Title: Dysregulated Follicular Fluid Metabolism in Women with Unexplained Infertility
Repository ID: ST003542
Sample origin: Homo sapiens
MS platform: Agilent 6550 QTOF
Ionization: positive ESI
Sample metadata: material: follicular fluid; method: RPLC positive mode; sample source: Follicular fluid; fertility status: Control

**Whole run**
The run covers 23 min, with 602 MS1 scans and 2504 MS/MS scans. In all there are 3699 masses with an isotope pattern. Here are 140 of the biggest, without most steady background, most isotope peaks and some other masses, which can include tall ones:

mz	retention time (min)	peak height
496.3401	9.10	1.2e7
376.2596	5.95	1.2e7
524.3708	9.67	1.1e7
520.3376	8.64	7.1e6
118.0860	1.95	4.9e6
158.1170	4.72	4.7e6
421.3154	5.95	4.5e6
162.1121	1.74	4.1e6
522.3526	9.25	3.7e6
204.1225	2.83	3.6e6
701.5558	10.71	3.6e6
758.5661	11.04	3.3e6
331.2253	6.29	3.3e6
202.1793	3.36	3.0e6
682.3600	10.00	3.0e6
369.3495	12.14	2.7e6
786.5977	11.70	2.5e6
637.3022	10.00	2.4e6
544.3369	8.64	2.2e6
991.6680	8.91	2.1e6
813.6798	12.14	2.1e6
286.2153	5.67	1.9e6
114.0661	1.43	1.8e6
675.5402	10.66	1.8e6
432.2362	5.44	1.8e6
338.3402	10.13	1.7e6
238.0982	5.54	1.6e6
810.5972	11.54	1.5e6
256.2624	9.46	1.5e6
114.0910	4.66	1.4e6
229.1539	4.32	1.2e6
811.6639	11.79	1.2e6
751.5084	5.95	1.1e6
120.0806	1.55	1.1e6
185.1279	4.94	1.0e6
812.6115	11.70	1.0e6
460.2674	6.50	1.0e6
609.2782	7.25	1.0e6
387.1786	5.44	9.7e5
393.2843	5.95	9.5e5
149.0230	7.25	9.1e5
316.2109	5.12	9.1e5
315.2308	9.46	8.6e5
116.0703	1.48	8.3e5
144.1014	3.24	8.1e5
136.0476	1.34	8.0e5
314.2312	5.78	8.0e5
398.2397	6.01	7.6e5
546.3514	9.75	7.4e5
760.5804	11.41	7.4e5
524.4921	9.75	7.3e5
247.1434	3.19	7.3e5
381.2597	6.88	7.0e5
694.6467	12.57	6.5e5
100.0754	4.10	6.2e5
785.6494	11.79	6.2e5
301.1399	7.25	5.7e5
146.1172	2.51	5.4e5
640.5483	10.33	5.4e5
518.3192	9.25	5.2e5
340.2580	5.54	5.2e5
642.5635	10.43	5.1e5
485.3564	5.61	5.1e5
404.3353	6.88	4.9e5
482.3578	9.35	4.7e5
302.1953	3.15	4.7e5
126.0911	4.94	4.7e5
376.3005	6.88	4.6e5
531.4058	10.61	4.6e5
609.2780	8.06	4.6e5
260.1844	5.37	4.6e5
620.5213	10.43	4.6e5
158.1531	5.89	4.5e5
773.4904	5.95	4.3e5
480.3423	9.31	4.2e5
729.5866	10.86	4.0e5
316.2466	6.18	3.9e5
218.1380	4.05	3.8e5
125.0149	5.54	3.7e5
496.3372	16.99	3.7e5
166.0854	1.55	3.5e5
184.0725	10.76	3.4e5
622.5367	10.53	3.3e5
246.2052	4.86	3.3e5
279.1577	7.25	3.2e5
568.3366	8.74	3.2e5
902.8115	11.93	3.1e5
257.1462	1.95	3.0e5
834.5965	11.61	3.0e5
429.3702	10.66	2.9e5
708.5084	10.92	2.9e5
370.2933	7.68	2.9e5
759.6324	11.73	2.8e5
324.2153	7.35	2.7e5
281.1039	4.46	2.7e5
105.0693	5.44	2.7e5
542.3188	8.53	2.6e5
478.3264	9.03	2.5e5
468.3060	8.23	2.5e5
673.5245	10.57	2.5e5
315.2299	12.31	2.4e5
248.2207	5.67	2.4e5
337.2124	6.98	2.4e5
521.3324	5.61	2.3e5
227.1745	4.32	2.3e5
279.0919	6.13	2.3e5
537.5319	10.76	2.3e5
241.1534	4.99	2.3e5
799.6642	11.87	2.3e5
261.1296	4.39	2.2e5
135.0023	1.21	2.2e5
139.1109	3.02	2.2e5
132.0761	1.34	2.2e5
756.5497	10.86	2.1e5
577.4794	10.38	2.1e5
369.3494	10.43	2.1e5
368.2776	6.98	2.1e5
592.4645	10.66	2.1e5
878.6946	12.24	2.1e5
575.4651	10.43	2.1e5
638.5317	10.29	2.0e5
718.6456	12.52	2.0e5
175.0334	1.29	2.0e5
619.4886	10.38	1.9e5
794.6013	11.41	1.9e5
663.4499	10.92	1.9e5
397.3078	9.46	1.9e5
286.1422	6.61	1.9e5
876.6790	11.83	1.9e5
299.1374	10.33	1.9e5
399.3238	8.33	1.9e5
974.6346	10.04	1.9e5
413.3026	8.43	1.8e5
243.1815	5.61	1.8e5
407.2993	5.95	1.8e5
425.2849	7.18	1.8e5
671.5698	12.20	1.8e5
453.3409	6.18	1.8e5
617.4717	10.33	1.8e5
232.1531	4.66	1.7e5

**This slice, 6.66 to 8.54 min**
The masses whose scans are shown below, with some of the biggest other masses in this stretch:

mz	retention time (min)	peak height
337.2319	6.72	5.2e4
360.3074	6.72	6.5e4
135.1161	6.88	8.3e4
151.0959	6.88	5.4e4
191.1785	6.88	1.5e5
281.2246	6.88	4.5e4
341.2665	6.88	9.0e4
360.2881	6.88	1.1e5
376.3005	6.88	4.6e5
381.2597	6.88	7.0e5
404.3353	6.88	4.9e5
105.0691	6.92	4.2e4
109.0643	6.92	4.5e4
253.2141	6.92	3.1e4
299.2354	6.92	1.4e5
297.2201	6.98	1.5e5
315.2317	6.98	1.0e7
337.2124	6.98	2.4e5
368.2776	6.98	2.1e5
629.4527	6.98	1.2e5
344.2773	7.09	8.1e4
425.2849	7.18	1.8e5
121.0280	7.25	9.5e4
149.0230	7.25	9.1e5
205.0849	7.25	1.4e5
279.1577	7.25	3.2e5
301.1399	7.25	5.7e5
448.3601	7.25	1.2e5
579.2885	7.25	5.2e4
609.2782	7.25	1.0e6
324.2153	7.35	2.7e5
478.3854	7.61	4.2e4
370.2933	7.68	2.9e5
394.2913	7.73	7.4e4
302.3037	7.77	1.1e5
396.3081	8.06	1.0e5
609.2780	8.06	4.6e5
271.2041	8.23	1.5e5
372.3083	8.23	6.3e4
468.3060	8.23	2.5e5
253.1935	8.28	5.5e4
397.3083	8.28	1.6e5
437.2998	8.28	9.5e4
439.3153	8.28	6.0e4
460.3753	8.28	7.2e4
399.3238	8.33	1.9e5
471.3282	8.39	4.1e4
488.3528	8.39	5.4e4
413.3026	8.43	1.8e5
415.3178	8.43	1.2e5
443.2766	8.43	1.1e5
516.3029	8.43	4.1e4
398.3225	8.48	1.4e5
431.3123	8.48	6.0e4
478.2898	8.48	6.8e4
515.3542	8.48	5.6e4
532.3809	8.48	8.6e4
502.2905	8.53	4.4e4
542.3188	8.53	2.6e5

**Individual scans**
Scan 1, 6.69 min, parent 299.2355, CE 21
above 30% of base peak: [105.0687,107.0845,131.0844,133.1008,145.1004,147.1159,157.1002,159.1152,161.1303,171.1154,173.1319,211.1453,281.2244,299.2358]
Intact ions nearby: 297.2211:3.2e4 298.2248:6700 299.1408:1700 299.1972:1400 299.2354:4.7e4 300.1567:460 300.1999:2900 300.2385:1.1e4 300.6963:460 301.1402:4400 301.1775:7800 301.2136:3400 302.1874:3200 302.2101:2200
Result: [M+H-H2O]+ of C21H32O2; best candidate, uncertain: pregnenolone, CC(=O)C1CCC2C3CC=C4CC(O)CCC4(C)C3CCC12C. Confidence 0.65.
Peak formulas, by exact mass: 105.0687 = C8H9+; 107.0845 = C8H11+; 131.0844 = C10H11+; 133.1008 = C10H13+; 145.1004 = C11H13+; 147.1159 = C11H15+; 157.1002 = C12H13+; 159.1152 = C12H15+; 171.1154 = C13H15+; 173.1319 = C13H17+; 281.2244 = C21H29+ (H2O lost); 299.2358 = C21H31O+ (precursor)
Ranked candidates: pregnenolone, CC(=O)C1CCC2C3CC=C4CC(O)CCC4(C)C3CCC12C as [M+H-H2O]+, p=65%; CC(=O)C1CCC2C3C=CC4=CCCCC4(C)C3CCC12C as [M+H]+, p=16%; not listed, p=19%

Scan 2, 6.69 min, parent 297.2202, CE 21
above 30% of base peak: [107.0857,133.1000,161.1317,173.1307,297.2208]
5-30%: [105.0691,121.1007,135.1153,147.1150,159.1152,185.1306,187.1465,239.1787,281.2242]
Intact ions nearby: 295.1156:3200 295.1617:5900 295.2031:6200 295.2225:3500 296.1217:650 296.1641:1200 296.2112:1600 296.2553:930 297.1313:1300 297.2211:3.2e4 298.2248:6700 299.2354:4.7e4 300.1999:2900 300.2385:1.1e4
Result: Ion formula C21H29O+; adduct and structure open. Confidence 1.00.
Peak formulas, by exact mass: 105.0691 = C8H9+; 107.0857 = C8H11+; 121.1007 = C9H13+; 133.1000 = C10H13+; 135.1153 = C10H15+; 147.1150 = C11H15+; 159.1152 = C12H15+; 161.1317 = C12H17+; 173.1307 = C13H17+; 185.1306 = C14H17+; 187.1465 = C14H19+; 239.1787 = C18H23+ (C3H6O lost); 297.2208 = C21H29O+ (precursor)
Ranked candidates: 16-Dehydropregnenolone, CC(=O)C1=CCC2C3CC=C4CC(O)CCC4(C)C3CCC12C as [M+H-H2O]+, p=26%; C#CC1CCC2(C)C(=CCC3C4CCC(=O)C4(C)CCC32)C1 as [M+H]+, p=4%; CC=C1CCC2C3CC=C4C=CCCC4(C)C3C(=O)CC12C as [M+H]+, p=3%; not listed, p=67%

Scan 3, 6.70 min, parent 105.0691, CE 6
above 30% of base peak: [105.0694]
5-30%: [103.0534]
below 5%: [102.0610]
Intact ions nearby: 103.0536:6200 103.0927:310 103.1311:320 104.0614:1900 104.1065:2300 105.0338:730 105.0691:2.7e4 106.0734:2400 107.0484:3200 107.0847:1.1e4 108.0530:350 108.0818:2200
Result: Ion formula C8H9+; adduct and structure open. May be an in-source fragment.

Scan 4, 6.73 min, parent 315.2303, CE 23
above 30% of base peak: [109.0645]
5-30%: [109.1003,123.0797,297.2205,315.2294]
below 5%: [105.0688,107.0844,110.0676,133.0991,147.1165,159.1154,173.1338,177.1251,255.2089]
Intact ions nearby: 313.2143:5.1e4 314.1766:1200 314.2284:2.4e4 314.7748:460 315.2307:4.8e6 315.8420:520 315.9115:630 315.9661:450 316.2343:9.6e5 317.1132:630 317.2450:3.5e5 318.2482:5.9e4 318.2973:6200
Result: Ion formula C21H31O2+; adduct and structure open. Confidence 1.00. Class: Steroids and steroid derivatives. May be an in-source fragment.
Peak formulas, by exact mass: 109.0645 = C7H9O+; 109.1003 = C8H13+; 123.0797 = C8H11O+; 147.1165 = C11H15+; 297.2205 = C21H29O+ (H2O lost); 315.2294 = C21H31O2+ (precursor)

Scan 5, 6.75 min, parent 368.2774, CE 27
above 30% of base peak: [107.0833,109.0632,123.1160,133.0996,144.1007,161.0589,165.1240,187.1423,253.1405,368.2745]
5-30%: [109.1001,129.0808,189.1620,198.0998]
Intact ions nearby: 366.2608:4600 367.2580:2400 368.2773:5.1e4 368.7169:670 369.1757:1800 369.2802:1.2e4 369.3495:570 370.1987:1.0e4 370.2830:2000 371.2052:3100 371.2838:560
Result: Fragments with one fitting formula: 133.0996 C10H13+, 123.1160 C9H15+, 109.1001 C8H13+.

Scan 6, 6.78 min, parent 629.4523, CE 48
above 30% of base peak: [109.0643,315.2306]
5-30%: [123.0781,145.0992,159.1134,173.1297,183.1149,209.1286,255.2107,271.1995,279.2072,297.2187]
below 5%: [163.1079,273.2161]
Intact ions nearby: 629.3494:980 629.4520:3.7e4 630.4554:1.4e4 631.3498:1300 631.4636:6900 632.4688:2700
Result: Ion formula C42H61O4+; adduct and structure open. Confidence 1.00. Class: Steroids and steroid derivatives.
Peak formulas, by exact mass: 109.0643 = C7H9O+; 183.1149 = C14H15+; 297.2187 = C21H29O+; 315.2306 = C21H31O2+

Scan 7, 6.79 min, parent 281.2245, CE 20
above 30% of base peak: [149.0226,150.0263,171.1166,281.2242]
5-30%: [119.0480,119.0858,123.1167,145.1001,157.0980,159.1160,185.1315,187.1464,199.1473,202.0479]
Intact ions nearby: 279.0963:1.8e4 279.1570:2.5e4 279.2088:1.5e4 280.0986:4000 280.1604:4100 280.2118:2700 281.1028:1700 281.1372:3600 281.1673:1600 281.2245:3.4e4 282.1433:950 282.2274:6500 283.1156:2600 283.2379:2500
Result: Elutes with scan 1, and together they fit one molecule, C21H32O2, as [M+H-H2O]+ there and [M+H-2H2O]+ here. The ion is then C21H29+.

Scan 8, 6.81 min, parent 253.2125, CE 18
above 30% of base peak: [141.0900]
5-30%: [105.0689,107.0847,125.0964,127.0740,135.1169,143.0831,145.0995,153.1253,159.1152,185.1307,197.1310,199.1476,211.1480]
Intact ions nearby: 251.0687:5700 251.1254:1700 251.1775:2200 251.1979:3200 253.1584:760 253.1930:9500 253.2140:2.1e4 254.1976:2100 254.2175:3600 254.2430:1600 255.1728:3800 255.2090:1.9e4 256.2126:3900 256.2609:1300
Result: Unknown.

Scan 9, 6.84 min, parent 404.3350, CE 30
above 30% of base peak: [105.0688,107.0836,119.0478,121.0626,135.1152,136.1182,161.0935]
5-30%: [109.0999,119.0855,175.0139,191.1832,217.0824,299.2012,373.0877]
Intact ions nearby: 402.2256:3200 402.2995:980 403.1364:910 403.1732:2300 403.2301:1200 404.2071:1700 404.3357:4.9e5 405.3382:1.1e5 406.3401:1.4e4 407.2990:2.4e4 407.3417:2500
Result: Ion formula probably C22H46NO5+. A better scan would help confirm this.

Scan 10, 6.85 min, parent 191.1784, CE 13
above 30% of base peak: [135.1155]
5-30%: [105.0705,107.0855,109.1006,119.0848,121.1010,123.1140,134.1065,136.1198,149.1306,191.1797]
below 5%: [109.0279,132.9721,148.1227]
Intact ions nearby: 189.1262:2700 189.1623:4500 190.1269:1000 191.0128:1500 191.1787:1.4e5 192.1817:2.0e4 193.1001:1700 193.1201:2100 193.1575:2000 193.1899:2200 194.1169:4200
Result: Ion formula C14H23+; adduct and structure open. Confidence 1.00.
Peak formulas, by exact mass: 107.0855 = C8H11+ (C6H12 lost); 109.1006 = C8H13+ (C6H10 lost); 119.0848 = C9H11+ (C5H12 lost); 121.1010 = C9H13+ (C5H10 lost); 135.1155 = C10H15+ (C4H8 lost); 149.1306 = C11H17+ (C3H6 lost); 191.1797 = C14H23+ (precursor)
Ranked candidates for C14H24O [M+H-H2O]+: CC(C)=CC1(O)C2(C)CCC(C2)C1(C)C, p=4%; 2-methyl-4-(2,6,6-trimethylcyclohexen-1-yl)but-3-en-2-ol, CC1=C(C=CC(C)(C)O)C(C)(C)CCC1, p=4%; 1,2,3,3,5,6-hexamethylbicyclo[2.2.2]oct-5-en-2-ol, CC1=C(C)C2(C)CCC1C(C)(C)C2(C)O, p=3%; not listed, p=89%

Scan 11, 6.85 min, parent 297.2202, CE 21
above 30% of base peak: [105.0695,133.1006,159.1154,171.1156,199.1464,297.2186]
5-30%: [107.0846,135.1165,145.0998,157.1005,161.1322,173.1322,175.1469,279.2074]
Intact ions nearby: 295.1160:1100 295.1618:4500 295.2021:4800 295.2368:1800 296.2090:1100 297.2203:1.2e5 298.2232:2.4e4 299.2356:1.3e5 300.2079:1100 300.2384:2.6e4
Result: Ion formula C21H29O+; adduct and structure open. Confidence 0.98.
Peak formulas, by exact mass: 105.0695 = C8H9+; 107.0846 = C8H11+; 133.1006 = C10H13+; 135.1165 = C10H15+; 145.0998 = C11H13+; 157.1005 = C12H13+; 159.1154 = C12H15+; 161.1322 = C12H17+; 171.1156 = C13H15+; 173.1322 = C13H17+; 175.1469 = C13H19+; 199.1464 = C15H19+ (C6H10O lost); 297.2186 = C21H29O+ (precursor)

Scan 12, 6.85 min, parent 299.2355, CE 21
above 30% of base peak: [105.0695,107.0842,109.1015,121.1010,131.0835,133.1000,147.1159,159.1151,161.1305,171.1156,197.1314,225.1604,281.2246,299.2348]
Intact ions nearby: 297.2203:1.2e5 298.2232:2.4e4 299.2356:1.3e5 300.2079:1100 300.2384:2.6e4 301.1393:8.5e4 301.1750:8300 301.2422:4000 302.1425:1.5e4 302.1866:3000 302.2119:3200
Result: [M+H-H2O]+ of C21H32O2; best candidate, uncertain: pregnenolone, CC(=O)C1CCC2C3CC=C4CC(O)CCC4(C)C3CCC12C. Confidence 0.65.
Peak formulas, by exact mass: 105.0695 = C8H9+; 107.0842 = C8H11+; 109.1015 = C8H13+; 121.1010 = C9H13+; 133.1000 = C10H13+; 147.1159 = C11H15+; 159.1151 = C12H15+; 161.1305 = C12H17+; 171.1156 = C13H15+; 197.1314 = C15H17+; 281.2246 = C21H29+ (H2O lost); 299.2348 = C21H31O+ (precursor)
Ranked candidates: pregnenolone, CC(=O)C1CCC2C3CC=C4CC(O)CCC4(C)C3CCC12C as [M+H-H2O]+, p=65%; CC(=O)C1CCC2C3C=CC4=CCCCC4(C)C3CCC12C as [M+H]+, p=16%; not listed, p=19%

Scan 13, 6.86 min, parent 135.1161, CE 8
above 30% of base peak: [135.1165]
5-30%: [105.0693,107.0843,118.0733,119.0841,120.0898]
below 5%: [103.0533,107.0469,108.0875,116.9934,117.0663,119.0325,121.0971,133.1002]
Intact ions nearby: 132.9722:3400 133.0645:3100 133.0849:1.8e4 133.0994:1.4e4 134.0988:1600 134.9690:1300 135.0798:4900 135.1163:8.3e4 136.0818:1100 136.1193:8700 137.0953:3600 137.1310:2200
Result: Appears at about the same time as scan 10, which has this ion among its fragments, so it may be a piece broken off in the ion source. Without that clue: Ion formula C10H15+; adduct and structure open. Confidence 1.00.
Peak formulas, by exact mass: 105.0693 = C8H9+ (C2H6 lost); 107.0843 = C8H11+ (C2H4 lost); 119.0841 = C9H11+ (CH4 lost); 135.1165 = C10H15+ (precursor)
Ranked candidates: Carveol, C=C(C)C1CC=C(C)C(O)C1 as [M+H-H2O]+, p=12%; Pinocarveol, C=C1C(O)CC2CC1C2(C)C as [M+H-H2O]+, p=7%; Myrtenol, CC1(C)C2CC=C(CO)C1C2 as [M+H-H2O]+, p=6%; p-Mentha-1,3,8-triene, C=C(C)C1=CC=C(C)CC1 as [M+H]+, p=4%; C=C(C)C1CCC(C)=CC1O as [M+H-H2O]+, p=4%; not listed, p=67%

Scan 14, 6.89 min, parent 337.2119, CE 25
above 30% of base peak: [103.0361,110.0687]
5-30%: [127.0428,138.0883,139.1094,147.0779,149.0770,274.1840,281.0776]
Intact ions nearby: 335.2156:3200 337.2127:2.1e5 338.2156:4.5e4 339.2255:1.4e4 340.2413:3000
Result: [M+Na]+ of C21H30O2; best candidate, uncertain: progesterone, CC(=O)C1CCC2C3CCC4=CC(=O)CCC4(C)C3CCC12C. This ion alone may not settle the call. Confidence 0.56.
Peak formulas, by exact mass: 139.1094 = C7H16NaO+; 147.0779 = C8H12NaO+

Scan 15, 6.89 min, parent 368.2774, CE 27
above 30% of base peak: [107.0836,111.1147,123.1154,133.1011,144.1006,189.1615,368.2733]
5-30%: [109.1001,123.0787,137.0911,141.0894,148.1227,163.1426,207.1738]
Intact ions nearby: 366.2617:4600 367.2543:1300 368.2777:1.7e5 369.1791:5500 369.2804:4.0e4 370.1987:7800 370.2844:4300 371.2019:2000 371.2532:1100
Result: Ion formula C21H38NO4+; adduct and structure open. A better scan would help confirm this. Confidence 0.97.
Peak formulas, by exact mass: 109.1001 = C8H13+; 123.0787 = C8H11O+; 123.1154 = C9H15+; 133.1011 = C10H13+; 141.0894 = C8H13O2+; 144.1006 = C7H14NO2+; 148.1227 = C11H16+•; 207.1738 = C14H23O+; 368.2733 = C21H38NO4+ (precursor)

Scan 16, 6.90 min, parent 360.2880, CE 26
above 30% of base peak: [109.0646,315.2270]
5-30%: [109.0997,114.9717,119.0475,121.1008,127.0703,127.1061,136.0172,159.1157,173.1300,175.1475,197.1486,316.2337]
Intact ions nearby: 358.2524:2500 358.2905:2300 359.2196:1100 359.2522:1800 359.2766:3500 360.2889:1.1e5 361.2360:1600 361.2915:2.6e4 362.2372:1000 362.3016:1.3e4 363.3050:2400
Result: Ion formula probably C23H38NO2+. Confidence 0.82.
Peak formulas, by exact mass: 109.0646 = C7H9O+; 109.0997 = C8H13+; 119.0475 = C8H7O+; 121.1008 = C9H13+; 159.1157 = C12H15+; 175.1475 = C13H19+

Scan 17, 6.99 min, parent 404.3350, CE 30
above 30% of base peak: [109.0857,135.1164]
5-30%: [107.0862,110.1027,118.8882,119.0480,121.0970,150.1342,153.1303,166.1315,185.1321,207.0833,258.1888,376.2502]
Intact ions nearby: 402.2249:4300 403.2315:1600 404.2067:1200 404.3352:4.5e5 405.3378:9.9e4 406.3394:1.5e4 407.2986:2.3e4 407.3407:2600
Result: Ion formula probably C22H46NO5+. A better scan would help confirm this. Much of the strong signal is not assigned to this ion.

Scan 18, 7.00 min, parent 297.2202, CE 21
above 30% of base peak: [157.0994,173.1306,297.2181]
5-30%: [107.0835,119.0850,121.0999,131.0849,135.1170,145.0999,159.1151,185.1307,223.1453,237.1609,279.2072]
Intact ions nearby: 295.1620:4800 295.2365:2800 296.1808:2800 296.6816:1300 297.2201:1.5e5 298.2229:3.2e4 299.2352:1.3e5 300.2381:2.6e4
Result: Ion formula C21H29O+; adduct and structure open. Confidence 1.00.
Peak formulas, by exact mass: 119.0850 = C9H11+; 121.0999 = C9H13+; 131.0849 = C10H11+; 145.0999 = C11H13+; 157.0994 = C12H13+; 159.1151 = C12H15+; 173.1306 = C13H17+; 185.1307 = C14H17+; 297.2181 = C21H29O+ (precursor)
Ranked candidates: 16-Dehydropregnenolone, CC(=O)C1=CCC2C3CC=C4CC(O)CCC4(C)C3CCC12C as [M+H-H2O]+, p=26%; C#CC1CCC2(C)C(=CCC3C4CCC(=O)C4(C)CCC32)C1 as [M+H]+, p=4%; CC=C1CCC2C3CC=C4C=CCCC4(C)C3C(=O)CC12C as [M+H]+, p=3%; not listed, p=67%

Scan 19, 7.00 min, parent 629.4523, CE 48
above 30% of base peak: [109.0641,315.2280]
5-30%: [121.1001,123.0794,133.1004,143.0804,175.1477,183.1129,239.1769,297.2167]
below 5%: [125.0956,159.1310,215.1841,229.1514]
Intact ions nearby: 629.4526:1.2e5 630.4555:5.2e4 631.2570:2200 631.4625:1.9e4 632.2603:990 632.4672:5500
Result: Appears at about the same time as scan 14, and the two masses fit one molecule, C21H30O2, as [M+Na]+ there and [2M+H]+ here. That would make the ion C42H61O4+.
Peak formulas, by exact mass: 109.0641 = C7H9O+; 121.1001 = C9H13+; 123.0794 = C8H11O+; 133.1004 = C10H13+; 175.1477 = C13H19+; 239.1769 = C18H23+

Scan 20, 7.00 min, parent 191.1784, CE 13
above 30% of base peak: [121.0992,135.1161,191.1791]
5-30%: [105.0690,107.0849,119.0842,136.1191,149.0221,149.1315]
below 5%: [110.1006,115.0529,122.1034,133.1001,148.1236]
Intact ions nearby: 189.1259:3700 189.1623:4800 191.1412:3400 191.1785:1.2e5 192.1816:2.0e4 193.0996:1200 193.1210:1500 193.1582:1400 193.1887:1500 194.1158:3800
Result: Ion formula C14H23+; adduct and structure open. Confidence 0.99.
Peak formulas, by exact mass: 105.0690 = C8H9+ (C6H14 lost); 107.0849 = C8H11+ (C6H12 lost); 119.0842 = C9H11+ (C5H12 lost); 135.1161 = C10H15+ (C4H8 lost); 149.1315 = C11H17+ (C3H6 lost); 191.1791 = C14H23+ (precursor)

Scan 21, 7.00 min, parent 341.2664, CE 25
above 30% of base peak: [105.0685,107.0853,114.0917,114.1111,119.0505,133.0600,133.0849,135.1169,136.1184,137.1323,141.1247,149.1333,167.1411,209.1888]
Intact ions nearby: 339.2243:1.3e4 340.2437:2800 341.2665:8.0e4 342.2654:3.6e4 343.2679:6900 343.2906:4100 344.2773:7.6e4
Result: Ion formula probably C20H37O4+.

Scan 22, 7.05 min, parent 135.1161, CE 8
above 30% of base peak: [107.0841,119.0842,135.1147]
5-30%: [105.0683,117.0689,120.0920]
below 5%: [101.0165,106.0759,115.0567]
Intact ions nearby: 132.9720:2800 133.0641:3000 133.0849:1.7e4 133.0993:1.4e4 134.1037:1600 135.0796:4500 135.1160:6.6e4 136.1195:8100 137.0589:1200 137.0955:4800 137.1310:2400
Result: Appears at about the same time as scan 10, whose fragments include this mass, so it may be a piece broken off in the ion source. From this scan alone: Ion formula C10H15+; adduct and structure open. Confidence 0.99.
Peak formulas, by exact mass: 105.0683 = C8H9+ (C2H6 lost); 107.0841 = C8H11+ (C2H4 lost); 119.0842 = C9H11+ (CH4 lost); 120.0920 = C9H12+•; 135.1147 = C10H15+ (precursor)

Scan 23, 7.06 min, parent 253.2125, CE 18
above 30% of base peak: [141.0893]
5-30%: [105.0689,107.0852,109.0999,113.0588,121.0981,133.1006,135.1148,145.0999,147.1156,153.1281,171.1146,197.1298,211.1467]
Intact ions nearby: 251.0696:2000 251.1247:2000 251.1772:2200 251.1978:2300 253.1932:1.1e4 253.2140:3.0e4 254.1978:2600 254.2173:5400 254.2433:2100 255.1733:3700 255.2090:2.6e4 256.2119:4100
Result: No confident match or formula.

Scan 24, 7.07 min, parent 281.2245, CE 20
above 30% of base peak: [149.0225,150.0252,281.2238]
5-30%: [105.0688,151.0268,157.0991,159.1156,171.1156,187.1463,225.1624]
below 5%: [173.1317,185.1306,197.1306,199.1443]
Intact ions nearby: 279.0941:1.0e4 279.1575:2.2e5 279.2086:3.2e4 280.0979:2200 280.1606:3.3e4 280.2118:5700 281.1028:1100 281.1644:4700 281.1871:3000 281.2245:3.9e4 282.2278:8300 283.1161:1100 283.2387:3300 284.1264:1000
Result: This mass peaks at the same time as that of scan 1, and together they fit one molecule, C21H32O2, as [M+H-H2O]+ there and [M+H-2H2O]+ here. From this scan alone: Fragments with one fitting formula: 171.1156 C13H15+, 159.1156 C12H15+, 105.0688 C8H9+.

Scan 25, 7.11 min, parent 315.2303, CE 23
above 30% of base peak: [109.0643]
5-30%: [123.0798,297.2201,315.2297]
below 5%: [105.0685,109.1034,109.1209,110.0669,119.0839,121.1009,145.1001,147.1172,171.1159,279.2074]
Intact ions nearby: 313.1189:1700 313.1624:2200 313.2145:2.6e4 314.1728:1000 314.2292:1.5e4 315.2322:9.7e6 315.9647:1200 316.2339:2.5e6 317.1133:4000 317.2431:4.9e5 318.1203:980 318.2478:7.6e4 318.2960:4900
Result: Ion formula C21H31O2+; adduct and structure open. Confidence 1.00. Class: Steroids and steroid derivatives. May be an in-source fragment.
Peak formulas, by exact mass: 109.0643 = C7H9O+; 123.0798 = C8H11O+; 297.2201 = C21H29O+ (H2O lost); 315.2297 = C21H31O2+ (precursor)

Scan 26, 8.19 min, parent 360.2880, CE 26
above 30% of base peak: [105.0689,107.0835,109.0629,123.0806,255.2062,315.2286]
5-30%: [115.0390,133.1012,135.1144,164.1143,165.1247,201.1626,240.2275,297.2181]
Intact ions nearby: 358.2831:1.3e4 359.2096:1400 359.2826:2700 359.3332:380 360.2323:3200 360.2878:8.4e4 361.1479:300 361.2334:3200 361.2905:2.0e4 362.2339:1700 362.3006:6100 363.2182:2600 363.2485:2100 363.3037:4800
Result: Ion formula probably C23H38NO2+. A better scan would help confirm this. Much of the strong signal is not assigned to this ion.

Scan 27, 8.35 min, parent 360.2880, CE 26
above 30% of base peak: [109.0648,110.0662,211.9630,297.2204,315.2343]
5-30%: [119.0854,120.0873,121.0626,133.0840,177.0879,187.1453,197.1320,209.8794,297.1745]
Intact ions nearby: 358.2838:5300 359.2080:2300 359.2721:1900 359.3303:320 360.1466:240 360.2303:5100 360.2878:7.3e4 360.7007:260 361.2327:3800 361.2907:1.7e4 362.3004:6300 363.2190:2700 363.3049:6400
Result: Ion formula probably C23H38NO2+. Much of the strong signal is not assigned to this ion.

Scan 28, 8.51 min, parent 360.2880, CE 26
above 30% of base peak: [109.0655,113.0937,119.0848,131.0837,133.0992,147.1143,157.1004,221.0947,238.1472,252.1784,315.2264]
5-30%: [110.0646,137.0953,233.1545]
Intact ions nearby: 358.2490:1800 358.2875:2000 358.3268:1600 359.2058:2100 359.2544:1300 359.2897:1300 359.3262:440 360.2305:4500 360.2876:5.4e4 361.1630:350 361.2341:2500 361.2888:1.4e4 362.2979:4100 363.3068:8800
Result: Ion formula probably C23H38NO2+. A better scan would help confirm this. Much of the strong signal is not assigned to this ion.

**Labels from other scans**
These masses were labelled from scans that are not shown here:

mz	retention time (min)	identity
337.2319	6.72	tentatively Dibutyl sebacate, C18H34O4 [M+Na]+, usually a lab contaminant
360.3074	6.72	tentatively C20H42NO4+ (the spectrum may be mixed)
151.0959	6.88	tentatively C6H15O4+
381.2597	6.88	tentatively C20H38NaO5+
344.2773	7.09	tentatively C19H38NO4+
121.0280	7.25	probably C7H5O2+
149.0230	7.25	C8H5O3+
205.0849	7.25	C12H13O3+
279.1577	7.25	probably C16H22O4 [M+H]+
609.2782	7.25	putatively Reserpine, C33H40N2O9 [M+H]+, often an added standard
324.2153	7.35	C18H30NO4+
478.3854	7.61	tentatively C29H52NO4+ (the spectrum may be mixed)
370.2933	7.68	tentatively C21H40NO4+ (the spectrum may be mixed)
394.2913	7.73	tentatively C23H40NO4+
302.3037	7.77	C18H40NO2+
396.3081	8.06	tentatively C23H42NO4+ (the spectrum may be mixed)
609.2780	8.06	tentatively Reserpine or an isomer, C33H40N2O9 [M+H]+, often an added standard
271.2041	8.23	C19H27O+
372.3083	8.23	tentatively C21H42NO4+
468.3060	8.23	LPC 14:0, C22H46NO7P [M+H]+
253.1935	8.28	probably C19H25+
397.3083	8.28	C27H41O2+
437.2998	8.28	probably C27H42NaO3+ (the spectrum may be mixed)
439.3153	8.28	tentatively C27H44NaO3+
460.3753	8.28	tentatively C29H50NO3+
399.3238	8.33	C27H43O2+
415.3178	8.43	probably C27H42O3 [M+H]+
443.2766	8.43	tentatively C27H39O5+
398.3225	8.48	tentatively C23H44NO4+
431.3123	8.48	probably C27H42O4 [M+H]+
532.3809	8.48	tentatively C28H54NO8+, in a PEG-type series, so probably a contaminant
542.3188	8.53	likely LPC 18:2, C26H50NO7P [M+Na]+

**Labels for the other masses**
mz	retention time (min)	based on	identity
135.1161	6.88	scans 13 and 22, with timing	C10H15+, probably an in-source fragment of the molecule that gives 341.2665 (tentatively C20H37O4+), in a PEG-type series, so probably a contaminant
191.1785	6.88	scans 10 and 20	C14H23+
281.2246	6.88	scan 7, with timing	probably [M+H-2H2O]+ of the molecule that gives 299.2354 (tentatively pregnenolone)
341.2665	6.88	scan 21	tentatively C20H37O4+, in a PEG-type series, so probably a contaminant
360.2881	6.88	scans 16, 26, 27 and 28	tentatively C23H38NO2+
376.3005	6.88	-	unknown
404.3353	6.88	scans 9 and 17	tentatively C22H46NO5+
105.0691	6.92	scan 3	probably C8H9+
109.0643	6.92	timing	probably an in-source fragment of the molecule that gives 360.2881 (tentatively C23H38NO2+)
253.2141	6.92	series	likely an ethoxylated polymer, one of a series with steps of C2H4O
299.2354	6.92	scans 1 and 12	tentatively pregnenolone, C21H32O2 [M+H-H2O]+
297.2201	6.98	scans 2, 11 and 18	C21H29O+
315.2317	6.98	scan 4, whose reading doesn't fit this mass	unknown
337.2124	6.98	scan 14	tentatively progesterone, C21H30O2 [M+Na]+
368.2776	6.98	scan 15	probably C21H38NO4+
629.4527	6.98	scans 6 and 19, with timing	probably [2M+H]+ of the molecule that gives 337.2124 (tentatively progesterone)
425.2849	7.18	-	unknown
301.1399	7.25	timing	probably [M+Na]+ of the molecule that gives 279.1577 (C16H22O4)
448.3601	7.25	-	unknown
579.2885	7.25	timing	probably [2M+Na]+ of the molecule that gives 279.1577 (C16H22O4)
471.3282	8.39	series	likely an ethoxylated polymer, one of a series with steps of C2H4O
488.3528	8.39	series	likely an ethoxylated polymer, one of a series with steps of C2H4O
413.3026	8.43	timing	probably [M+H-H2O]+ of the molecule that gives 431.3123 (C27H42O4)
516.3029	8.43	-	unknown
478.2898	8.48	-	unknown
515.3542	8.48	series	likely an ethoxylated polymer, one of a series with steps of C2H4O
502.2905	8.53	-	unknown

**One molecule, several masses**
- At 6.92 min, 2 masses probably come from one molecule, tentatively pregnenolone (C21H32O2): 299.2354 [M+H-H2O]+ and 281.2246 [M+H-2H2O]+.
- At 6.98 min, 2 masses probably come from one molecule, tentatively progesterone (C21H30O2): 337.2124 [M+Na]+ and 629.4527 [2M+H]+.
- At 7.25 min, 3 masses probably come from one molecule, C16H22O4: 279.1577 [M+H]+, 301.1399 [M+Na]+ and 579.2885 [2M+Na]+.
- At 8.48 min, 2 masses probably come from one molecule, C27H42O4: 431.3123 [M+H]+ and 413.3026 [M+H-H2O]+.